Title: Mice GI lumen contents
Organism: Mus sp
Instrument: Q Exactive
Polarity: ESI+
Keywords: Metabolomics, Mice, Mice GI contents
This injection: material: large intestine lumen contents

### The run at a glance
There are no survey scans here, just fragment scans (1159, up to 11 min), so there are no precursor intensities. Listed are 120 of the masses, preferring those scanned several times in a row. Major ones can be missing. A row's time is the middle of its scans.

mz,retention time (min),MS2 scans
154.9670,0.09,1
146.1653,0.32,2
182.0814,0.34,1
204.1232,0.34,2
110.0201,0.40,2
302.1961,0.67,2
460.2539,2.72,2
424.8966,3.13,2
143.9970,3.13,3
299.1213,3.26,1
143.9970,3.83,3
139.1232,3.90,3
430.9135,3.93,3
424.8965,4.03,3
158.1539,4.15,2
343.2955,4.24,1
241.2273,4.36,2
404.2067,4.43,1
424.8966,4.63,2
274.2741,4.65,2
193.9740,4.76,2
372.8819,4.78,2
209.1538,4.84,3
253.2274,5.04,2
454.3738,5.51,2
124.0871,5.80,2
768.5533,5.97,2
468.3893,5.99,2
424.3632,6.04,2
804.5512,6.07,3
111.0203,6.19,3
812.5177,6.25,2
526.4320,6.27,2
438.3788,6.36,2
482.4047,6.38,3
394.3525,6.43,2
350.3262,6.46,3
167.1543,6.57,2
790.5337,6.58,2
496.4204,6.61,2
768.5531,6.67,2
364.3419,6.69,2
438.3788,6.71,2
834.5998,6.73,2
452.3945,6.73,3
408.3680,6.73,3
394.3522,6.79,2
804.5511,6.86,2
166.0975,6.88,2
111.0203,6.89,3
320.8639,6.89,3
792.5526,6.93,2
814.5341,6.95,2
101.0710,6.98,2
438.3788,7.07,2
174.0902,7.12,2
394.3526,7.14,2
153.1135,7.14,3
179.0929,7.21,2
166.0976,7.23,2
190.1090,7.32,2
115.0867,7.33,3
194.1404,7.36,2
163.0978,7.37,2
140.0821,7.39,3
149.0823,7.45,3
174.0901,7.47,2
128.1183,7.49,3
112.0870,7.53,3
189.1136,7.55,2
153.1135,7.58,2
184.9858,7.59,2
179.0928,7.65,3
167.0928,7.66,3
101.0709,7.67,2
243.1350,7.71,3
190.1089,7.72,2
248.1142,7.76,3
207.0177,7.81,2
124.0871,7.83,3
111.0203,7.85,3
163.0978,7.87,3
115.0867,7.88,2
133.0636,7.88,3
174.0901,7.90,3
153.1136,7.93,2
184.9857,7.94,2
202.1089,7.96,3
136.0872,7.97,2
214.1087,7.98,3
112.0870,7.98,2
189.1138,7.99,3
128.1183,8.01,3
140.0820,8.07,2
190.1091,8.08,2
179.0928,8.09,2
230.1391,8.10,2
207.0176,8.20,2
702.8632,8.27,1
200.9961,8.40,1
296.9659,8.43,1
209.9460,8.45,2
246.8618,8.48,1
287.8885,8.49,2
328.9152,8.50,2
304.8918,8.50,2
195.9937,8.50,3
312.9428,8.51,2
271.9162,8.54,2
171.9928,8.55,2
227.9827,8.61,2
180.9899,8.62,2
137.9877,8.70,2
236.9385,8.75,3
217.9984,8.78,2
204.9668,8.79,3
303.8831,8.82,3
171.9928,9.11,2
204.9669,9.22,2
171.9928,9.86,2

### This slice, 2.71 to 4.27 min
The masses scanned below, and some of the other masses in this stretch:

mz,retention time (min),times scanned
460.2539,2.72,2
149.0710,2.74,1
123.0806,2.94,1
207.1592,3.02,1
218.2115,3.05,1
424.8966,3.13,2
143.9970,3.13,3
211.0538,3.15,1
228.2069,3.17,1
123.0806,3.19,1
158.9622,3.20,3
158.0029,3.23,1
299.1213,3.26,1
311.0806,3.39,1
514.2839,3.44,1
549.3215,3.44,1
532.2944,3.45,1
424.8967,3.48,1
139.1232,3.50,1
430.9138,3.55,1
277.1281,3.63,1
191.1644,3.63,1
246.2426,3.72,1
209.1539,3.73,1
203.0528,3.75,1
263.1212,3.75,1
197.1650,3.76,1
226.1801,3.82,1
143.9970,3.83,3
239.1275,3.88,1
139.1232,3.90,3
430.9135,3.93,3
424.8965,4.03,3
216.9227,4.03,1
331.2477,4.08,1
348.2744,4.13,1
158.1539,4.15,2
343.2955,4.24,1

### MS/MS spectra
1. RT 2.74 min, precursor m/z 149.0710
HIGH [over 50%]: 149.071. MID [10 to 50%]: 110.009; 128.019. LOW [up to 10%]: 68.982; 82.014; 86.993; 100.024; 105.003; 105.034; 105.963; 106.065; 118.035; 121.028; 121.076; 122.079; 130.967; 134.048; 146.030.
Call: Ion formula probably C8H9N2O+.

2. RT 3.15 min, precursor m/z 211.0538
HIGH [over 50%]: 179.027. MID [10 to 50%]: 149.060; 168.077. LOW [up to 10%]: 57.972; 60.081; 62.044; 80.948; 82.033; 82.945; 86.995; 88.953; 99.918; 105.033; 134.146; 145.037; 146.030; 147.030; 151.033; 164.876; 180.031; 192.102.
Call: Ion C9H11N2O2S+, likely [M+H]+ of C9H10N2O2S; structure open. Confidence 0.74.
Peaks:
105.033 C7H5O+
149.060 C9H9O2+ loss of H2N2S
151.033 C7H7N2S+ loss of C2H4O2
179.027 C8H7N2OS+ loss of CH4O

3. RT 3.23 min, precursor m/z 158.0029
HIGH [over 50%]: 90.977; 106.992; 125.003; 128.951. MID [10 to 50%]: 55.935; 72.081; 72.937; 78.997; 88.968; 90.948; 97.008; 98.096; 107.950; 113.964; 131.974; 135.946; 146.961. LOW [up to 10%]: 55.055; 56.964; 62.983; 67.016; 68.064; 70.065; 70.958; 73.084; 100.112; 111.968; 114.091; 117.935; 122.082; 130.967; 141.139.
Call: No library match. No formula scored well.

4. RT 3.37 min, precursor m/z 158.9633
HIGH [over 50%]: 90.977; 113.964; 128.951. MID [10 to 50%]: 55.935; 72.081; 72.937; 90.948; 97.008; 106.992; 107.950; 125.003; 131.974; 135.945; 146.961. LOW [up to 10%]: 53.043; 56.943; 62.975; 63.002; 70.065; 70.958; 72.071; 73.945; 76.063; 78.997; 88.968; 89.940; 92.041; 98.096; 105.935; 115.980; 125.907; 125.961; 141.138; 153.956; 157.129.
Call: Reads as salt cluster ion. Confidence 0.80.

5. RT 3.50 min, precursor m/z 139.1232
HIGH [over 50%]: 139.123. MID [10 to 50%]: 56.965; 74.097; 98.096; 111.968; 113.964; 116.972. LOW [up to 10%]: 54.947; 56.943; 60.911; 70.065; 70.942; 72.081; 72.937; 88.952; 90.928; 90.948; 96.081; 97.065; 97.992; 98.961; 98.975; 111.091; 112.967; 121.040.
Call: Ion formula probably C8H15N2+. This spectrum alone may not be enough to confirm it.

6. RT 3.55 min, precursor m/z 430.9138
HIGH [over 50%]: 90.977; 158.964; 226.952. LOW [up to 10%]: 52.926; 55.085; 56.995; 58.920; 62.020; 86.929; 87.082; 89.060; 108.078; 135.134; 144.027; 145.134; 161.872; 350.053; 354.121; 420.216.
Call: Reads as salt cluster ion. Confidence 0.84.

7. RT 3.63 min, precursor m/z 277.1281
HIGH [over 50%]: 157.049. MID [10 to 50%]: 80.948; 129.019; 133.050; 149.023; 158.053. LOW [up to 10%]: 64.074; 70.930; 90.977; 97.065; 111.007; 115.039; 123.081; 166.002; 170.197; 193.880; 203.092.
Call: [M+H]+ of C12H20O7, probably Triethyl citrate, CCOC(=O)CC(O)(CC(=O)OCC)C(=O)OCC. Confidence 0.84. Likely class: Carboxylic acids and derivatives.
Candidates for C12H20O7 [M+H]+, with the chance of each:
Triethyl citrate, CCOC(=O)CC(O)(CC(=O)OCC)C(=O)OCC (0.84)
none of these (0.16)
Peaks:
97.065 C6H9O+
129.019 C5H5O4+
133.050 C5H9O4+
149.023 C8H5O3+
157.049 C7H9O4+
203.092 C9H15O5+ loss of C3H6O2

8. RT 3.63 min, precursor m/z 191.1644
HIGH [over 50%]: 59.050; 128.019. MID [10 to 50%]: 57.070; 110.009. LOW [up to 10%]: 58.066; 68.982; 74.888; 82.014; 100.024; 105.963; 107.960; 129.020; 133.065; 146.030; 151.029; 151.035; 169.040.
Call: Ion C10H23O3+, likely [M+H]+ of C10H22O3; structure open. Some main peaks are unassigned, so the spectrum may be mixed.

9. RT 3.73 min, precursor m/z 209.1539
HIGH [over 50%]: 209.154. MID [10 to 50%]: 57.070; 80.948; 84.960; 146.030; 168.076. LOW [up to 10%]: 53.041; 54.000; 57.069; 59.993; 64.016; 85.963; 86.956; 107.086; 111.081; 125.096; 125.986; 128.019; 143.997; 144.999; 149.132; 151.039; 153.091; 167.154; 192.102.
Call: Composition C13H21O2+; not identified further. This scan alone may not settle the call.

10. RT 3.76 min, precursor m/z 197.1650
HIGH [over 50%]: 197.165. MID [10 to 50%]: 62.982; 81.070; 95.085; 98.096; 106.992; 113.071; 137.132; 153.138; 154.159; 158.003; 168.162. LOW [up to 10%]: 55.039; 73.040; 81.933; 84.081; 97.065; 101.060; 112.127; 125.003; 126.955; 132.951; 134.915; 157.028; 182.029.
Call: Ion formula probably C11H21N2O+. Confidence 0.70.
Candidates for C11H20N2O [M+H]+, with the chance of each:
CC(C)=CCCC(C)=CCNC(N)=O (in silico) (0.15)
none of these (0.85)
Peaks:
73.040 C2H5N2O+
81.070 C6H9+
84.081 C5H10N+
95.085 C7H11+
97.065 C6H9O+
98.096 C6H12N+ loss of C5H9NO
113.071 C5H9N2O+ loss of C6H12
137.132 C10H17+ loss of CH4N2O
153.138 C9H17N2+ loss of C2H4O
154.159 C10H20N+ loss of HNCO
197.165 C11H21N2O+ (precursor)

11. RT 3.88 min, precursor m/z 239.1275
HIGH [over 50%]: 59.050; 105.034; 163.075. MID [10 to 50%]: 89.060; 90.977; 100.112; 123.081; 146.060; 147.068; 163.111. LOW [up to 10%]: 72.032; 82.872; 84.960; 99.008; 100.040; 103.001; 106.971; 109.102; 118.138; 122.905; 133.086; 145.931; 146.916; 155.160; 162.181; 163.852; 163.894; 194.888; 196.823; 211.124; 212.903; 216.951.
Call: Ion formula probably C13H19O4+. Confidence 0.55. Likely class: Benzene and substituted derivatives.
Peaks:
59.050 C3H7O+
89.060 C4H9O2+
99.008 C4H3O3+
105.034 C7H5O+
109.102 C8H13+
123.081 C8H11O+
133.086 C6H13O3+
163.075 C10H11O2+ loss of C3H8O2
163.111 C11H15O+ loss of C2H4O3

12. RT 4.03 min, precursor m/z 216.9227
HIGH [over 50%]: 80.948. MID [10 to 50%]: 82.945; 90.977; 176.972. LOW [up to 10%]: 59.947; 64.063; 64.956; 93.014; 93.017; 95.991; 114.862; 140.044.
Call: Probably not a sample metabolite as such: salt cluster ion, C2O2ClF3Na3+. Confidence 0.97.

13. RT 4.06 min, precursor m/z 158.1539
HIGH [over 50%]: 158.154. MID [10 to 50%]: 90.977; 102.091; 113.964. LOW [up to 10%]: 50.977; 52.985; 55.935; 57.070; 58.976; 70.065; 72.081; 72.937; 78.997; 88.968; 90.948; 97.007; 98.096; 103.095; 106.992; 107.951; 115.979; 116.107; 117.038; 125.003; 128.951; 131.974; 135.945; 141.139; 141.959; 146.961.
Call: Ion C9H20NO+, likely [M+H]+ of C9H19NO; structure open.

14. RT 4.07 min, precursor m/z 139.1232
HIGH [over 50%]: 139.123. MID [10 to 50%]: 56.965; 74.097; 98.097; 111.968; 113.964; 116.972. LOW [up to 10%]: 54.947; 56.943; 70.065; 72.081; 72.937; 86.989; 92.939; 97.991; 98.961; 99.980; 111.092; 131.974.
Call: Ion formula probably C8H15N2+. This spectrum alone may not be enough to confirm it.

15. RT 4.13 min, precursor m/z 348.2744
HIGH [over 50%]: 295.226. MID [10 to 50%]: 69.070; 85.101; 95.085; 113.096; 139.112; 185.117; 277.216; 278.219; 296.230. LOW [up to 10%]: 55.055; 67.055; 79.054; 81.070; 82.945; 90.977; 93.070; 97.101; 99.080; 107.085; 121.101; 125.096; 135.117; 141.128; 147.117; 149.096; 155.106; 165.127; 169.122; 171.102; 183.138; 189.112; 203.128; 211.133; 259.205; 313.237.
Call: A weak lead: FA 18:1;O3, C18H34O5, [M+NH4]+. Confidence 0.57.
Peaks:
55.055 C4H7+
67.055 C5H7+
69.070 C5H9+
79.054 C6H7+
81.070 C6H9+
85.101 C6H13+
93.070 C7H9+
95.085 C7H11+
97.101 C7H13+
99.080 C6H11O+
107.085 C8H11+
113.096 C7H13O+
121.101 C9H13+
125.096 C8H13O+
135.117 C10H15+
139.112 C9H15O+
141.128 C9H17O+
147.117 C11H15+
149.096 C10H13O+
155.106 C9H15O2+
165.127 C11H17O+
169.122 C10H17O2+
171.102 C9H15O3+
183.138 C11H19O2+
185.117 C10H17O3+
189.112 C9H17O4+
203.128 C10H19O4+
259.205 C18H27O+
277.216 C18H29O2+
295.226 C18H31O3+ loss of 2 H2O + NH3
313.237 C18H33O4+ loss of H2O + NH3

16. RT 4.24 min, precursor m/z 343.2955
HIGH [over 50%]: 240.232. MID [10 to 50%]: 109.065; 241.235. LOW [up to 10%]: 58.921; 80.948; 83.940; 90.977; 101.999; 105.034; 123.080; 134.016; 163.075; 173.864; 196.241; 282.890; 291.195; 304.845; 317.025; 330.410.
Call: [M]+ of C19H39N2O3: Lauramidopropyl betaine, CCCCCCCCCCCC(=O)NCCC[N+](C)(C)CC(=O)[O-], or an isomer much like it. Confidence 0.91. Likely class: Carboxylic acids and derivatives. This scan alone may not settle the call.
Peaks:
105.034 C7H5O+
109.065 C7H9O+
123.080 C8H11O+
163.075 C10H11O2+
240.232 C15H30NO+

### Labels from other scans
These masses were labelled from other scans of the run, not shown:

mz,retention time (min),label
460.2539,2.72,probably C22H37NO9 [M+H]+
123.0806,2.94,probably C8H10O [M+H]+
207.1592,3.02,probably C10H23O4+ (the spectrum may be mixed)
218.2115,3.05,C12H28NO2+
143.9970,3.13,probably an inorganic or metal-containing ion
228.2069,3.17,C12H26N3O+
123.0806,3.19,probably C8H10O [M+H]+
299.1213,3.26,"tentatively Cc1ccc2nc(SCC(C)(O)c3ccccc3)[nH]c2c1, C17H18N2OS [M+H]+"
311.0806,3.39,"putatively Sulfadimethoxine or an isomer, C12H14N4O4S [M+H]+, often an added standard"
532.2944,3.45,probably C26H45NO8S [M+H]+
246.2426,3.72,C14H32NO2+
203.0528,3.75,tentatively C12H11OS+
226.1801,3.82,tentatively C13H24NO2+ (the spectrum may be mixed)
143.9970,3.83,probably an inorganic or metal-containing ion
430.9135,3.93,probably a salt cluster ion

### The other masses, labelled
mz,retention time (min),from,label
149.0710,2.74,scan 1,tentatively C8H9N2O+
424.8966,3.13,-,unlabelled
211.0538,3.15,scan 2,probably C9H10N2O2S [M+H]+
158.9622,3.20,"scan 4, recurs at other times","probably a salt cluster ion (perhaps background, or a peak's tail)"
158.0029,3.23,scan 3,unlabelled
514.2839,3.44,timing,probably [M+H-H2O]+ of the molecule that gives 532.2944 (C26H45NO8S)
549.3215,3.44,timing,probably [M+NH4]+ of the molecule that gives 532.2944 (C26H45NO8S)
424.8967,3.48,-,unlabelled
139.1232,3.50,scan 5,tentatively C8H15N2+
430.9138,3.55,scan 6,probably a salt cluster ion
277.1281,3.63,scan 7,"likely Triethyl citrate, C12H20O7 [M+H]+, usually a lab contaminant"
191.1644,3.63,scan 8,probably C10H22O3 [M+H]+ (the spectrum may be mixed)
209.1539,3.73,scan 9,probably C13H21O2+
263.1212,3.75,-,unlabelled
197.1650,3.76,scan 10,tentatively C11H21N2O+
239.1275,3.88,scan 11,tentatively C13H19O4+
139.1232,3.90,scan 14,tentatively C8H15N2+
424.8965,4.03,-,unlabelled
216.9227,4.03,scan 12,probably a salt cluster ion
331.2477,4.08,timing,probably [M+H]+ of the molecule that gives 348.2744 (tentatively FA 18:1;O3)
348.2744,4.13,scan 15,"tentatively FA 18:1;O3, C18H34O5 [M+NH4]+"
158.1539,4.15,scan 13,probably C9H19NO [M+H]+
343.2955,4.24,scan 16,"likely Lauramidopropyl betaine or an isomer, C19H39N2O3 [M]+, usually a lab contaminant"

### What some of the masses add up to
- At 3.45 min, 3 masses probably come from one molecule, C26H45NO8S: 532.2944 [M+H]+, 549.3215 [M+NH4]+ and 514.2839 [M+H-H2O]+.
- At 4.13 min, 2 masses probably come from one molecule, tentatively FA 18:1;O3 (C18H34O5): 348.2744 [M+NH4]+ and 331.2477 [M+H]+.